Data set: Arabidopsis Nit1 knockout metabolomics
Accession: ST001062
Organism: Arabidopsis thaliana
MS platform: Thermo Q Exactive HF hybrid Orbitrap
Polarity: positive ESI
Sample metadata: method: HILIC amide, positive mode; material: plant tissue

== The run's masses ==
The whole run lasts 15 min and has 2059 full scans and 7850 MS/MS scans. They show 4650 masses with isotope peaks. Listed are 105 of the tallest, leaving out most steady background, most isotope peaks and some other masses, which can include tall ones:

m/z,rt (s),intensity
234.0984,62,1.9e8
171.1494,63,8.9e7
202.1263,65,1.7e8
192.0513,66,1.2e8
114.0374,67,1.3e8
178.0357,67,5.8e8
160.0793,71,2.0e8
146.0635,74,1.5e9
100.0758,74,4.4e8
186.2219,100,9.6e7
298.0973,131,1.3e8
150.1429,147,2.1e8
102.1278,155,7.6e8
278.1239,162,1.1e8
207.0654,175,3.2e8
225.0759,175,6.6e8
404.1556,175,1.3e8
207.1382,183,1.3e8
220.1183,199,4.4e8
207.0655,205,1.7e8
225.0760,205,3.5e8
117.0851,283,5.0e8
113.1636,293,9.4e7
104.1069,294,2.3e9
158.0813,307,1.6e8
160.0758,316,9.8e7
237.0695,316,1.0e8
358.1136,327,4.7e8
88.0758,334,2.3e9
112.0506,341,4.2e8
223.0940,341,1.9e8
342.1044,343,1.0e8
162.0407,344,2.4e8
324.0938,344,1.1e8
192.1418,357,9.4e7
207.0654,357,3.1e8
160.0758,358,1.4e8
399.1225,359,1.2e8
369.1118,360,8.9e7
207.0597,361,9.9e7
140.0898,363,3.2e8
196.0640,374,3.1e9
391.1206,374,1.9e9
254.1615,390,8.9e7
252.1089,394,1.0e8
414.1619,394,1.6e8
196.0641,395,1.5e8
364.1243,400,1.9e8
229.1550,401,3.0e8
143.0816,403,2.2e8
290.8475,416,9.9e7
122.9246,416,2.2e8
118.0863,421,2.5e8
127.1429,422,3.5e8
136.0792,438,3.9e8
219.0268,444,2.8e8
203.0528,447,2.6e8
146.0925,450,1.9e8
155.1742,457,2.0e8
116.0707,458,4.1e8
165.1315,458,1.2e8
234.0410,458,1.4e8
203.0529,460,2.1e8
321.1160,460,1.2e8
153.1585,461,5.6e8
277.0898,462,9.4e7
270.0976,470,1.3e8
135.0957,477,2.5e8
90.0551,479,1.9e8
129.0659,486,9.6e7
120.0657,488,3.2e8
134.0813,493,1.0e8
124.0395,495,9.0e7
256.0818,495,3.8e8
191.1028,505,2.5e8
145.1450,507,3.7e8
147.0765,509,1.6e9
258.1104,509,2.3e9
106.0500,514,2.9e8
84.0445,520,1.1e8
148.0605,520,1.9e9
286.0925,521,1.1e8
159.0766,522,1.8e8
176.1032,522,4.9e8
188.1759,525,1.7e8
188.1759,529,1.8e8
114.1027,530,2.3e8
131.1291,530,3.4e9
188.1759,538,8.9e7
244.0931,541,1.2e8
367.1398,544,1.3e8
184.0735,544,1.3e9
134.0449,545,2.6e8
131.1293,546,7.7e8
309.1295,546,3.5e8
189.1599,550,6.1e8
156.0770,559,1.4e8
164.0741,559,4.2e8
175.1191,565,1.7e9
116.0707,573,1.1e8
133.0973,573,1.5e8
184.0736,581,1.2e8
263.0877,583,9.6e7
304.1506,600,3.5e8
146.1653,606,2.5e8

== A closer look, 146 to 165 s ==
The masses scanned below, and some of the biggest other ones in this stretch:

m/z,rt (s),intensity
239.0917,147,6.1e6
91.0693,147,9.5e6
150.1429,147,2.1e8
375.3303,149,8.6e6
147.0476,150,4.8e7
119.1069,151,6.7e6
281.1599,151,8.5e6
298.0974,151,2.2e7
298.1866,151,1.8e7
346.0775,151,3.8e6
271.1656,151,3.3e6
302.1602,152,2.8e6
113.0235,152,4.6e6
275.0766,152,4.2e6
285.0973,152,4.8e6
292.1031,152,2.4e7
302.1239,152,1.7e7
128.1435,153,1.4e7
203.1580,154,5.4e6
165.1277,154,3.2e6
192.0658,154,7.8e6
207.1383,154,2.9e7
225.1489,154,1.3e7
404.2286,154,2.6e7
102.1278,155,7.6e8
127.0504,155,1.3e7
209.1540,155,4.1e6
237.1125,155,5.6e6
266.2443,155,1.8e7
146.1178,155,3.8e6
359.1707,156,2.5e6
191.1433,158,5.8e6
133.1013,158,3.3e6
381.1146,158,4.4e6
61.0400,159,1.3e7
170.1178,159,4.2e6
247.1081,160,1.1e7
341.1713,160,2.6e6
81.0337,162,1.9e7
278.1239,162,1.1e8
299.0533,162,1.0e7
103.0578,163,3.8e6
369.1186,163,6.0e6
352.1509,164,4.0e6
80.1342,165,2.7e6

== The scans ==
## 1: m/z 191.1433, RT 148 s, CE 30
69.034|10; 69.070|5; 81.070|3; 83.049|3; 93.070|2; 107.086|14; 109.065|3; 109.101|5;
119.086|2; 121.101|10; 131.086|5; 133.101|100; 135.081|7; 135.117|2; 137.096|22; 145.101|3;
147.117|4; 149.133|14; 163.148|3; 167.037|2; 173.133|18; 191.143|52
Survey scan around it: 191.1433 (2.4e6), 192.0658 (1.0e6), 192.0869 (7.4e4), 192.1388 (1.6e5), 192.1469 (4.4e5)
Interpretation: The ion is C13H19O+. Possibly formed in the source.
Peaks: m/z 191.143 C13H19O+ (precursor); m/z 173.133 C13H17+; m/z 149.133 C11H17+; m/z 137.096 C9H13O+; m/z 135.081 C9H11O+; m/z 133.101 C10H13+; m/z 131.086 C10H11+; m/z 121.101 C9H13+; m/z 109.101 C8H13+; m/z 107.086 C8H11+; m/z 69.070 C5H9+; m/z 69.034 C4H5O+

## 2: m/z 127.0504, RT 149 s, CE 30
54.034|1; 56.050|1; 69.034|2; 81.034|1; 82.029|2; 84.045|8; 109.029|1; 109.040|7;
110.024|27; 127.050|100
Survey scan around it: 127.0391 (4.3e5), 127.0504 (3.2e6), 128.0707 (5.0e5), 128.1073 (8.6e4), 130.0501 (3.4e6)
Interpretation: Neutral formula C5H6N2O2 ([M+H]+); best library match Thymine, SMILES Cc1cnc(O)nc1O. Compound class: Organoheterocyclic compounds > Diazines.
Peaks: m/z 127.050 C5H7N2O2+ (precursor); m/z 110.024 C5H4NO2+; m/z 109.040 C5H5N2O+; m/z 84.045 C4H6NO+; m/z 82.029 C4H4NO+; m/z 56.050 C3H6N+; m/z 54.034 C3H4N+

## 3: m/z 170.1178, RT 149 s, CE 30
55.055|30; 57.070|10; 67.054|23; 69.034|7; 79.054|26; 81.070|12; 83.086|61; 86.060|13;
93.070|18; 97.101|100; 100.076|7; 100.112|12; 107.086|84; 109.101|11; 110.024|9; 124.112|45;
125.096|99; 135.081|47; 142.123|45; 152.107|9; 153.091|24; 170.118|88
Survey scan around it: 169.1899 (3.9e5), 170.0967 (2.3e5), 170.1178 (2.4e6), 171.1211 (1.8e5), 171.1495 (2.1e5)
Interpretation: The ion is C9H16NO2+.
Peaks: m/z 170.118 C9H16NO2+ (precursor); m/z 153.091 C9H13O2+; m/z 152.107 C9H14NO+; m/z 142.123 C8H16NO+; m/z 135.081 C9H11O+; m/z 125.096 C8H13O+; m/z 124.112 C8H14N+; m/z 109.101 C8H13+; m/z 107.086 C8H11+; m/z 100.112 C6H14N+; m/z 100.076 C5H10NO+; m/z 97.101 C7H13+; m/z 93.070 C7H9+; m/z 86.060 C4H8NO+; m/z 83.086 C6H11+; m/z 81.070 C6H9+; m/z 79.054 C6H7+; m/z 69.034 C4H5O+; m/z 67.054 C5H7+; m/z 57.070 C4H9+; m/z 55.055 C4H7+

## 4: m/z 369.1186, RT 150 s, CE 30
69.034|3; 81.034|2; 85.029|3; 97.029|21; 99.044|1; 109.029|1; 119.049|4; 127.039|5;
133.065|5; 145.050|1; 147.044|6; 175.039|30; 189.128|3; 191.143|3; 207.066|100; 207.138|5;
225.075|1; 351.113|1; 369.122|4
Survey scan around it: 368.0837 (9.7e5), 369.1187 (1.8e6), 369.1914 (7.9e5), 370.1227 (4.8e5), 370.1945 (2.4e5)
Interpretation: The ion is C17H21O9+. Class: Cinnamic acids and derivatives.
Peaks: m/z 369.122 C17H21O9+ (precursor); m/z 207.138 C13H19O2+; m/z 207.066 C11H11O4+; m/z 175.039 C10H7O3+; m/z 147.044 C9H7O2+; m/z 133.065 C9H9O+; m/z 127.039 C6H7O3+; m/z 97.029 C5H5O2+

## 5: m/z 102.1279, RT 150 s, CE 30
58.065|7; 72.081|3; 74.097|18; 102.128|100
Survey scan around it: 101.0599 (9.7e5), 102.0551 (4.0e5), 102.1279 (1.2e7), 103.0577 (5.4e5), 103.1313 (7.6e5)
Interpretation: C6H16N+; most likely C6H15N as [M+H]+. No structure assigned. Class: Organonitrogen compounds.
Peaks: m/z 102.128 C6H16N+ (precursor); m/z 74.097 C4H12N+; m/z 72.081 C4H10N+; m/z 58.065 C3H8N+
Possible structures for C6H15N [M+H]+ (probability): Triethylamine, CCN(CC)CC: 0.45; not listed: 0.55

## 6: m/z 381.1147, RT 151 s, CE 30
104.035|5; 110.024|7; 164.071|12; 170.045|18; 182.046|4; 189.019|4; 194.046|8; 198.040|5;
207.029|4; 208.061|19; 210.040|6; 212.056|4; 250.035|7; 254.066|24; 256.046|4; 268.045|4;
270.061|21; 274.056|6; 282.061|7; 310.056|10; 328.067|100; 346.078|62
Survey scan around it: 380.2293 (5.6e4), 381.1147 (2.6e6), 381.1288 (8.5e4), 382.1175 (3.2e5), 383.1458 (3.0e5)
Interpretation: C13H21N2O11+; most likely C13H17NO11 as [M+NH4]+. No structure assigned.
Peaks: m/z 346.078 C13H16NO10+; m/z 328.067 C13H14NO9+; m/z 310.056 C13H12NO8+; m/z 282.061 C12H12NO7+; m/z 274.056 C10H12NO8+; m/z 270.061 C11H12NO7+; m/z 256.046 C10H10NO7+; m/z 254.066 C11H12NO6+; m/z 250.035 C11H8NO6+; m/z 208.061 C10H10NO4+; m/z 198.040 C8H8NO5+; m/z 194.046 C9H8NO4+; m/z 182.046 C8H8NO4+; m/z 170.045 C7H8NO4+; m/z 164.071 C9H10NO2+; m/z 110.024 C5H4NO2+; m/z 104.035 C3H6NO3+

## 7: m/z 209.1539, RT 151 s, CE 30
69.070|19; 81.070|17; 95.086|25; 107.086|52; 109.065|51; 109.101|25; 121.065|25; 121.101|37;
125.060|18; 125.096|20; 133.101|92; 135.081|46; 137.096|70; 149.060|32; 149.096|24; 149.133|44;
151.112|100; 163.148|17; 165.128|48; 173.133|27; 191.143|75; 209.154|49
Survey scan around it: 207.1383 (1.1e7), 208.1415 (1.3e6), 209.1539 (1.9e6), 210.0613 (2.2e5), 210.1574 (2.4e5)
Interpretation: The ion is C13H21O2+.
Peaks: m/z 209.154 C13H21O2+ (precursor); m/z 191.143 C13H19O+; m/z 173.133 C13H17+; m/z 165.128 C11H17O+; m/z 163.148 C12H19+; m/z 151.112 C10H15O+; m/z 149.133 C11H17+; m/z 149.096 C10H13O+; m/z 137.096 C9H13O+; m/z 135.081 C9H11O+; m/z 133.101 C10H13+; m/z 125.096 C8H13O+; m/z 125.060 C7H9O2+; m/z 121.101 C9H13+; m/z 121.065 C8H9O+; m/z 109.101 C8H13+; m/z 109.065 C7H9O+; m/z 107.086 C8H11+; m/z 95.086 C7H11+; m/z 81.070 C6H9+; m/z 69.070 C5H9+

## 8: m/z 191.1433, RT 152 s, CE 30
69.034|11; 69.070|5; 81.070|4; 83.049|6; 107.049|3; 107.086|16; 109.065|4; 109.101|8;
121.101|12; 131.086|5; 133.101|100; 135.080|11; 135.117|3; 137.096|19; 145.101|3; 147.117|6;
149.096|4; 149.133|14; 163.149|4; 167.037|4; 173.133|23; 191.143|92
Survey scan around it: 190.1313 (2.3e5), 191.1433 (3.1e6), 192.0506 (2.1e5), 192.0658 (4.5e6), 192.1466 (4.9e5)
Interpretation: The ion is C13H19O+. Possibly formed in the source.
Peaks: m/z 191.143 C13H19O+ (precursor); m/z 173.133 C13H17+; m/z 163.149 C12H19+; m/z 149.133 C11H17+; m/z 147.117 C11H15+; m/z 137.096 C9H13O+; m/z 135.080 C9H11O+; m/z 133.101 C10H13+; m/z 131.086 C10H11+; m/z 121.101 C9H13+; m/z 109.101 C8H13+; m/z 107.086 C8H11+; m/z 83.049 C5H7O+; m/z 69.070 C5H9+; m/z 69.034 C4H5O+

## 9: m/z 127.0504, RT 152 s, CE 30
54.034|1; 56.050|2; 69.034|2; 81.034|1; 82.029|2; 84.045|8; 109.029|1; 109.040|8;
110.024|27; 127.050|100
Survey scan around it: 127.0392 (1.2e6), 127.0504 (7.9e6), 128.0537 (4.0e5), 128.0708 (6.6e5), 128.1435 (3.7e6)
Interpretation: [M+H]+, C5H6N2O2, Cc1cnc(O)nc1O, Thymine [level 2] Isomers are not excluded. Belongs to Organoheterocyclic compounds / Diazines.
Peaks: m/z 127.050 C5H7N2O2+ (precursor); m/z 110.024 C5H4NO2+; m/z 109.040 C5H5N2O+; m/z 84.045 C4H6NO+; m/z 82.029 C4H4NO+; m/z 56.050 C3H6N+; m/z 54.034 C3H4N+

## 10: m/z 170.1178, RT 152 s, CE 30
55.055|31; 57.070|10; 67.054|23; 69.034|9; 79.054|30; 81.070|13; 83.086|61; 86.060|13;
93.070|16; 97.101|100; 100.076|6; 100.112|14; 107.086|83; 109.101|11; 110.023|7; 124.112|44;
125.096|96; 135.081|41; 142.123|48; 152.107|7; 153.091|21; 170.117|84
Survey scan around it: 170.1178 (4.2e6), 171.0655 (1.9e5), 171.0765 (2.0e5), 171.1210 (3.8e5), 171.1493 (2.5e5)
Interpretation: The ion is C9H16NO2+.
Peaks: m/z 170.117 C9H16NO2+ (precursor); m/z 153.091 C9H13O2+; m/z 152.107 C9H14NO+; m/z 142.123 C8H16NO+; m/z 135.081 C9H11O+; m/z 125.096 C8H13O+; m/z 124.112 C8H14N+; m/z 109.101 C8H13+; m/z 107.086 C8H11+; m/z 100.112 C6H14N+; m/z 100.076 C5H10NO+; m/z 97.101 C7H13+; m/z 93.070 C7H9+; m/z 86.060 C4H8NO+; m/z 83.086 C6H11+; m/z 81.070 C6H9+; m/z 79.054 C6H7+; m/z 69.034 C4H5O+; m/z 67.054 C5H7+; m/z 57.070 C4H9+; m/z 55.055 C4H7+
Possible structures for C9H17NO3 [M+H-H2O]+ (probability): 9-amino-9-oxononanoic acid, NC(=O)CCCCCCCC(=O)O: 0.10; not listed: 0.90

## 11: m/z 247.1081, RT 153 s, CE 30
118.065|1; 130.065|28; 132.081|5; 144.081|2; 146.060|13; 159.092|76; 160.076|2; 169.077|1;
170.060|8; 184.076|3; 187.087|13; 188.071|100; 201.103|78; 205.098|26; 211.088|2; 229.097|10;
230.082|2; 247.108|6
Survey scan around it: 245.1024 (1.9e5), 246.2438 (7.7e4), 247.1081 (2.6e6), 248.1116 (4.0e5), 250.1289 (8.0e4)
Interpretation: Neutral formula C13H14N2O3 ([M+H]+); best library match N-Acetyltryptophan, SMILES CC(O)=NC(Cc1c[nH]c2ccccc12)C(=O)O. Class: Organic acids and derivatives > Carboxylic acids and derivatives.
Peaks: m/z 247.108 C13H15N2O3+ (precursor); m/z 230.082 C13H12NO3+; m/z 229.097 C13H13N2O2+; m/z 211.088 C13H11N2O+; m/z 205.098 C11H13N2O2+; m/z 201.103 C12H13N2O+; m/z 188.071 C11H10NO2+ (*C(Cc1c[nH]c2ccccc12)C(=O)O); m/z 187.087 C11H11N2O+; m/z 184.076 C12H10NO+; m/z 170.060 C11H8NO+; m/z 160.076 C10H10NO+; m/z 159.092 C10H11N2+ tryptophan immonium; m/z 146.060 C9H8NO+; m/z 144.081 C10H10N+; m/z 132.081 C9H10N+ (*Cc1c[nH]c2ccccc12); m/z 130.065 C9H8N+ indolylmethyl (quinolinium); m/z 118.065 C8H8N+ (*c1c[nH]c2ccccc12)

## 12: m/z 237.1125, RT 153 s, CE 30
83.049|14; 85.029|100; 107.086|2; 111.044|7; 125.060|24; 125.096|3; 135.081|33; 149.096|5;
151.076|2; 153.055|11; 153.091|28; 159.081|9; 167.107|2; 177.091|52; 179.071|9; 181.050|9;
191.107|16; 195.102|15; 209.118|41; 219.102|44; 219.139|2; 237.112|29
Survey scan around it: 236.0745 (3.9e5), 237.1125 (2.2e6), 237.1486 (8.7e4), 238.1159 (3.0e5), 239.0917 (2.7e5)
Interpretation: C13H17O4+; most likely C13H16O4 as [M+H]+. No structure assigned.
Peaks: m/z 237.112 C13H17O4+ (precursor); m/z 219.102 C13H15O3+; m/z 209.118 C12H17O3+; m/z 195.102 C11H15O3+; m/z 191.107 C12H15O2+; m/z 181.050 C9H9O4+; m/z 179.071 C10H11O3+; m/z 177.091 C11H13O2+; m/z 159.081 C11H11O+; m/z 153.091 C9H13O2+; m/z 153.055 C8H9O3+; m/z 149.096 C10H13O+; m/z 135.081 C9H11O+; m/z 125.060 C7H9O2+; m/z 111.044 C6H7O2+; m/z 85.029 C4H5O2+; m/z 83.049 C5H7O+
Possible structures for C13H16O4 [M+H]+ (probability): CC1(C)CC(=O)C2=C(C1)OC1OC(=O)CC21C: 0.08; CC1(C)CC(=O)C2=C(C1)OC1(C)OC(=O)CC21: 0.05; not listed: 0.87

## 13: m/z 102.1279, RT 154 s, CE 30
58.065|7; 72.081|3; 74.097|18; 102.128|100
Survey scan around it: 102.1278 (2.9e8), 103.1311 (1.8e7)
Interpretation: C6H16N+; most likely C6H15N as [M+H]+. No structure assigned. Class: Organonitrogen compounds.
Peaks: m/z 102.128 C6H16N+ (precursor); m/z 74.097 C4H12N+; m/z 72.081 C4H10N+; m/z 58.065 C3H8N+
Possible structures for C6H15N [M+H]+ (probability): Triethylamine, CCN(CC)CC: 0.45; not listed: 0.55

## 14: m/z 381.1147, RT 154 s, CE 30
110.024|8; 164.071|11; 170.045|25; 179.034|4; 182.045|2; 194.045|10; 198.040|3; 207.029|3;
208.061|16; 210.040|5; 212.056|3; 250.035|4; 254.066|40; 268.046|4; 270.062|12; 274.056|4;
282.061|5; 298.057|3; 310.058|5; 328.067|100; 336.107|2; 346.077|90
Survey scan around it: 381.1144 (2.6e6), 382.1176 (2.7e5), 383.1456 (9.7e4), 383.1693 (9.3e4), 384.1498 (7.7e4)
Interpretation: C13H21N2O11+; most likely C13H17NO11 as [M+NH4]+. No structure assigned.
Peaks: m/z 346.077 C13H16NO10+; m/z 328.067 C13H14NO9+; m/z 282.061 C12H12NO7+; m/z 270.062 C11H12NO7+; m/z 268.046 C11H10NO7+; m/z 254.066 C11H12NO6+; m/z 208.061 C10H10NO4+; m/z 194.045 C9H8NO4+; m/z 170.045 C7H8NO4+; m/z 164.071 C9H10NO2+; m/z 110.024 C5H4NO2+

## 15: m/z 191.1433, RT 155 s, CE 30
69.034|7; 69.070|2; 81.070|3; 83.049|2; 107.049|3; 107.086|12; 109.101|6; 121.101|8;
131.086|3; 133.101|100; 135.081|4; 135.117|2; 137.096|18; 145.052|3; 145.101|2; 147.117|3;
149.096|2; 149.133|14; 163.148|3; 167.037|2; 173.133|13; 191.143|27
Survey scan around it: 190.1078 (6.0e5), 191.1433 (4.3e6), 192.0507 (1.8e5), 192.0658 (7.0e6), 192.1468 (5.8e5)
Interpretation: The ion is C13H19O+. Possibly formed in the source.
Peaks: m/z 191.143 C13H19O+ (precursor); m/z 173.133 C13H17+; m/z 149.133 C11H17+; m/z 137.096 C9H13O+; m/z 135.081 C9H11O+; m/z 133.101 C10H13+; m/z 121.101 C9H13+; m/z 109.101 C8H13+; m/z 107.086 C8H11+; m/z 69.034 C4H5O+

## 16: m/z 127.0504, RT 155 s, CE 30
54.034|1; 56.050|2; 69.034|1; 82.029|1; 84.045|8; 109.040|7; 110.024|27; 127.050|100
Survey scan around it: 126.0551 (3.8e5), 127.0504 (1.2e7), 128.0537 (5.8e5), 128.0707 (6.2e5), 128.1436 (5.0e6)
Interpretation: Putatively Thymine (C5H6N2O2, [M+H]+): c1nc(O)nc(O)c1C. (Organoheterocyclic compounds > Diazines).
Peaks: m/z 127.050 C5H7N2O2+ (precursor); m/z 110.024 C5H4NO2+; m/z 109.040 C5H5N2O+; m/z 84.045 C4H6NO+; m/z 82.029 C4H4NO+; m/z 56.050 C3H6N+; m/z 54.034 C3H4N+

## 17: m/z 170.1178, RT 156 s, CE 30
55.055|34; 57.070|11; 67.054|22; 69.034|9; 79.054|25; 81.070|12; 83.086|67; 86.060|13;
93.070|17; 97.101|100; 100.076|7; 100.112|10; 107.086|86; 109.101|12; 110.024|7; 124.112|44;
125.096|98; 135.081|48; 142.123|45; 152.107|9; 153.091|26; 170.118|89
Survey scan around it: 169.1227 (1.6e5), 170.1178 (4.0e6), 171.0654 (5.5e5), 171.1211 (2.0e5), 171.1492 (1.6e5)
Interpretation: The ion is C9H16NO2+.
Peaks: m/z 170.118 C9H16NO2+ (precursor); m/z 153.091 C9H13O2+; m/z 152.107 C9H14NO+; m/z 142.123 C8H16NO+; m/z 135.081 C9H11O+; m/z 125.096 C8H13O+; m/z 124.112 C8H14N+; m/z 109.101 C8H13+; m/z 107.086 C8H11+; m/z 100.112 C6H14N+; m/z 100.076 C5H10NO+; m/z 97.101 C7H13+; m/z 93.070 C7H9+; m/z 86.060 C4H8NO+; m/z 83.086 C6H11+; m/z 81.070 C6H9+; m/z 79.054 C6H7+; m/z 69.034 C4H5O+; m/z 67.054 C5H7+; m/z 57.070 C4H9+; m/z 55.055 C4H7+

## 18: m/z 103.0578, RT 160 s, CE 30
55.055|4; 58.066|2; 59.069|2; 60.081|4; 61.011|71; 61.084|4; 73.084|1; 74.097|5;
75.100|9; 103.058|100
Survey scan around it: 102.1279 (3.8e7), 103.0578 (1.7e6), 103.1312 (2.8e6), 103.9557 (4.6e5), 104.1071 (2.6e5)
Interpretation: Ion formula probably C5H11S+. The call may need more than this one scan. The spectrum may be mixed.
Peaks: m/z 103.058 C5H11S+ (precursor); m/z 61.011 C2H5S+; m/z 55.055 C4H7+
Possible structures for C5H12OS [M+H-H2O]+ (probability): 4-methylsulanylbutan-2-ol, CSCCC(C)O: 0.15; 4-(Methylthio)butanol, CSCCCCO: 0.05; not listed: 0.80

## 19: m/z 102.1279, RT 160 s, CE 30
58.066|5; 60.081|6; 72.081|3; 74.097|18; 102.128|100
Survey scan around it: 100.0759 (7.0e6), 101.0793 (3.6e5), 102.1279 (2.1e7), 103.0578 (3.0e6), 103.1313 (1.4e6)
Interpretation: C6H16N+; most likely C6H15N as [M+H]+. No structure assigned. Class: Organonitrogen compounds.
Peaks: m/z 102.128 C6H16N+ (precursor); m/z 74.097 C4H12N+; m/z 72.081 C4H10N+; m/z 60.081 C3H10N+; m/z 58.066 C3H8N+
Possible structures for C6H15N [M+H]+ (probability): Triethylamine, CCN(CC)CC: 0.44; not listed: 0.56

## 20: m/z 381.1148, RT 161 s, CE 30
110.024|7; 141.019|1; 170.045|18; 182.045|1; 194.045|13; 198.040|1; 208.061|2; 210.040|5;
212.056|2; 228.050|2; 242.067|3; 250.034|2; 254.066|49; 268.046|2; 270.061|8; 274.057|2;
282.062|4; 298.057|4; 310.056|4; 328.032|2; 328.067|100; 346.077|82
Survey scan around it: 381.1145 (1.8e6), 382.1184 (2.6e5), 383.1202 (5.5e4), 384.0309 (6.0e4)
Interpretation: C13H21N2O11+; most likely C13H17NO11 as [M+NH4]+. No structure assigned.
Peaks: m/z 346.077 C13H16NO10+; m/z 328.067 C13H14NO9+; m/z 270.061 C11H12NO7+; m/z 254.066 C11H12NO6+; m/z 194.045 C9H8NO4+; m/z 170.045 C7H8NO4+; m/z 110.024 C5H4NO2+

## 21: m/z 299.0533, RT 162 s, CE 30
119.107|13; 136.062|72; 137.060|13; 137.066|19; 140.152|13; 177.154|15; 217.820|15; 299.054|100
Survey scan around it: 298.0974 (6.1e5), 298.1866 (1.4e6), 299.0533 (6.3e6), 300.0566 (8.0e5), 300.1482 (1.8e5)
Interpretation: The ion is C11H16KO7+. Another ion of the same compound would help confirm this.

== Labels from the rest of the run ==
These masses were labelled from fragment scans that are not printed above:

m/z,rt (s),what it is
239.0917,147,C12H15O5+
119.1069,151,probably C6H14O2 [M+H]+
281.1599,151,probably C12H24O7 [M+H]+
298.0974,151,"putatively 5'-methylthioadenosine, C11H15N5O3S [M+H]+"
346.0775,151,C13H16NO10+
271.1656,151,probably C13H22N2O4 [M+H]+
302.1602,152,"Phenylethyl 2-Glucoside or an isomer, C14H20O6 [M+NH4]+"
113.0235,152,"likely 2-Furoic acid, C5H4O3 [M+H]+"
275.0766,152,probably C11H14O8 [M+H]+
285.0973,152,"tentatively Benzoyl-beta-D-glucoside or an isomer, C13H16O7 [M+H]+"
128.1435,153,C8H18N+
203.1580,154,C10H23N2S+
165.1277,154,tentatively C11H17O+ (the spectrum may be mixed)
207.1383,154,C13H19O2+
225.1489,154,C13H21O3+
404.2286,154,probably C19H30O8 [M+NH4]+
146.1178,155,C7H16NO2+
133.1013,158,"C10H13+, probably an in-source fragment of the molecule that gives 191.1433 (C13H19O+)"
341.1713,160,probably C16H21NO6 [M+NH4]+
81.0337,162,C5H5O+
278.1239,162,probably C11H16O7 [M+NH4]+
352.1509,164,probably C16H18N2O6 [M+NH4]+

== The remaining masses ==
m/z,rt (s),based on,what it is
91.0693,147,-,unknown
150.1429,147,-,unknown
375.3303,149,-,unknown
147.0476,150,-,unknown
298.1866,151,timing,probably [M+NH4]+ of the molecule that gives 281.1599 (C12H24O7)
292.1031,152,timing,probably [M+NH4]+ of the molecule that gives 275.0766 (C11H14O8)
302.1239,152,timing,probably [M+NH4]+ of the molecule that gives 285.0973 (tentatively Benzoyl-beta-D-glucoside or an isomer)
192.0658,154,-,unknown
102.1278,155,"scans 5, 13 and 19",probably C6H15N [M+H]+
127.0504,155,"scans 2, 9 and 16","putatively Thymine, C5H6N2O2 [M+H]+"
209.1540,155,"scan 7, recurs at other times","C13H21O2+ (perhaps background, or a peak's tail)"
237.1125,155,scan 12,probably C13H16O4 [M+H]+
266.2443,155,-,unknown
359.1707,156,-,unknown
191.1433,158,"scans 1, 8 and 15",C13H19O+
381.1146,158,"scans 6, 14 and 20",probably C13H17NO11 [M+NH4]+
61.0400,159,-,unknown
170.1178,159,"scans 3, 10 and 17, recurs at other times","C9H16NO2+ (perhaps background, or a peak's tail)"
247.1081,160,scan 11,"putatively N-Acetyltryptophan, C13H14N2O3 [M+H]+"
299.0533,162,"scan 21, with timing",probably [M+K]+ of the molecule that gives 278.1239 (C11H16O7)
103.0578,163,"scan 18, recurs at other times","tentatively C5H11S+ (the spectrum may be mixed) (perhaps background, or a peak's tail)"
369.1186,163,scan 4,C17H21O9+
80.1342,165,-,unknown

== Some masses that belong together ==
- At 151 s, 2 masses probably come from one molecule, C12H24O7: 281.1599 [M+H]+ and 298.1866 [M+NH4]+.
- At 152 s, 2 masses probably come from one molecule, tentatively Benzoyl-beta-D-glucoside or an isomer (C13H16O7): 285.0973 [M+H]+ and 302.1239 [M+NH4]+.
- At 152 s, 2 masses probably come from one molecule, C11H14O8: 275.0766 [M+H]+ and 292.1031 [M+NH4]+.
- At 162 s, 2 masses probably come from one molecule, C11H16O7: 278.1239 [M+NH4]+ and 299.0533 [M+K]+.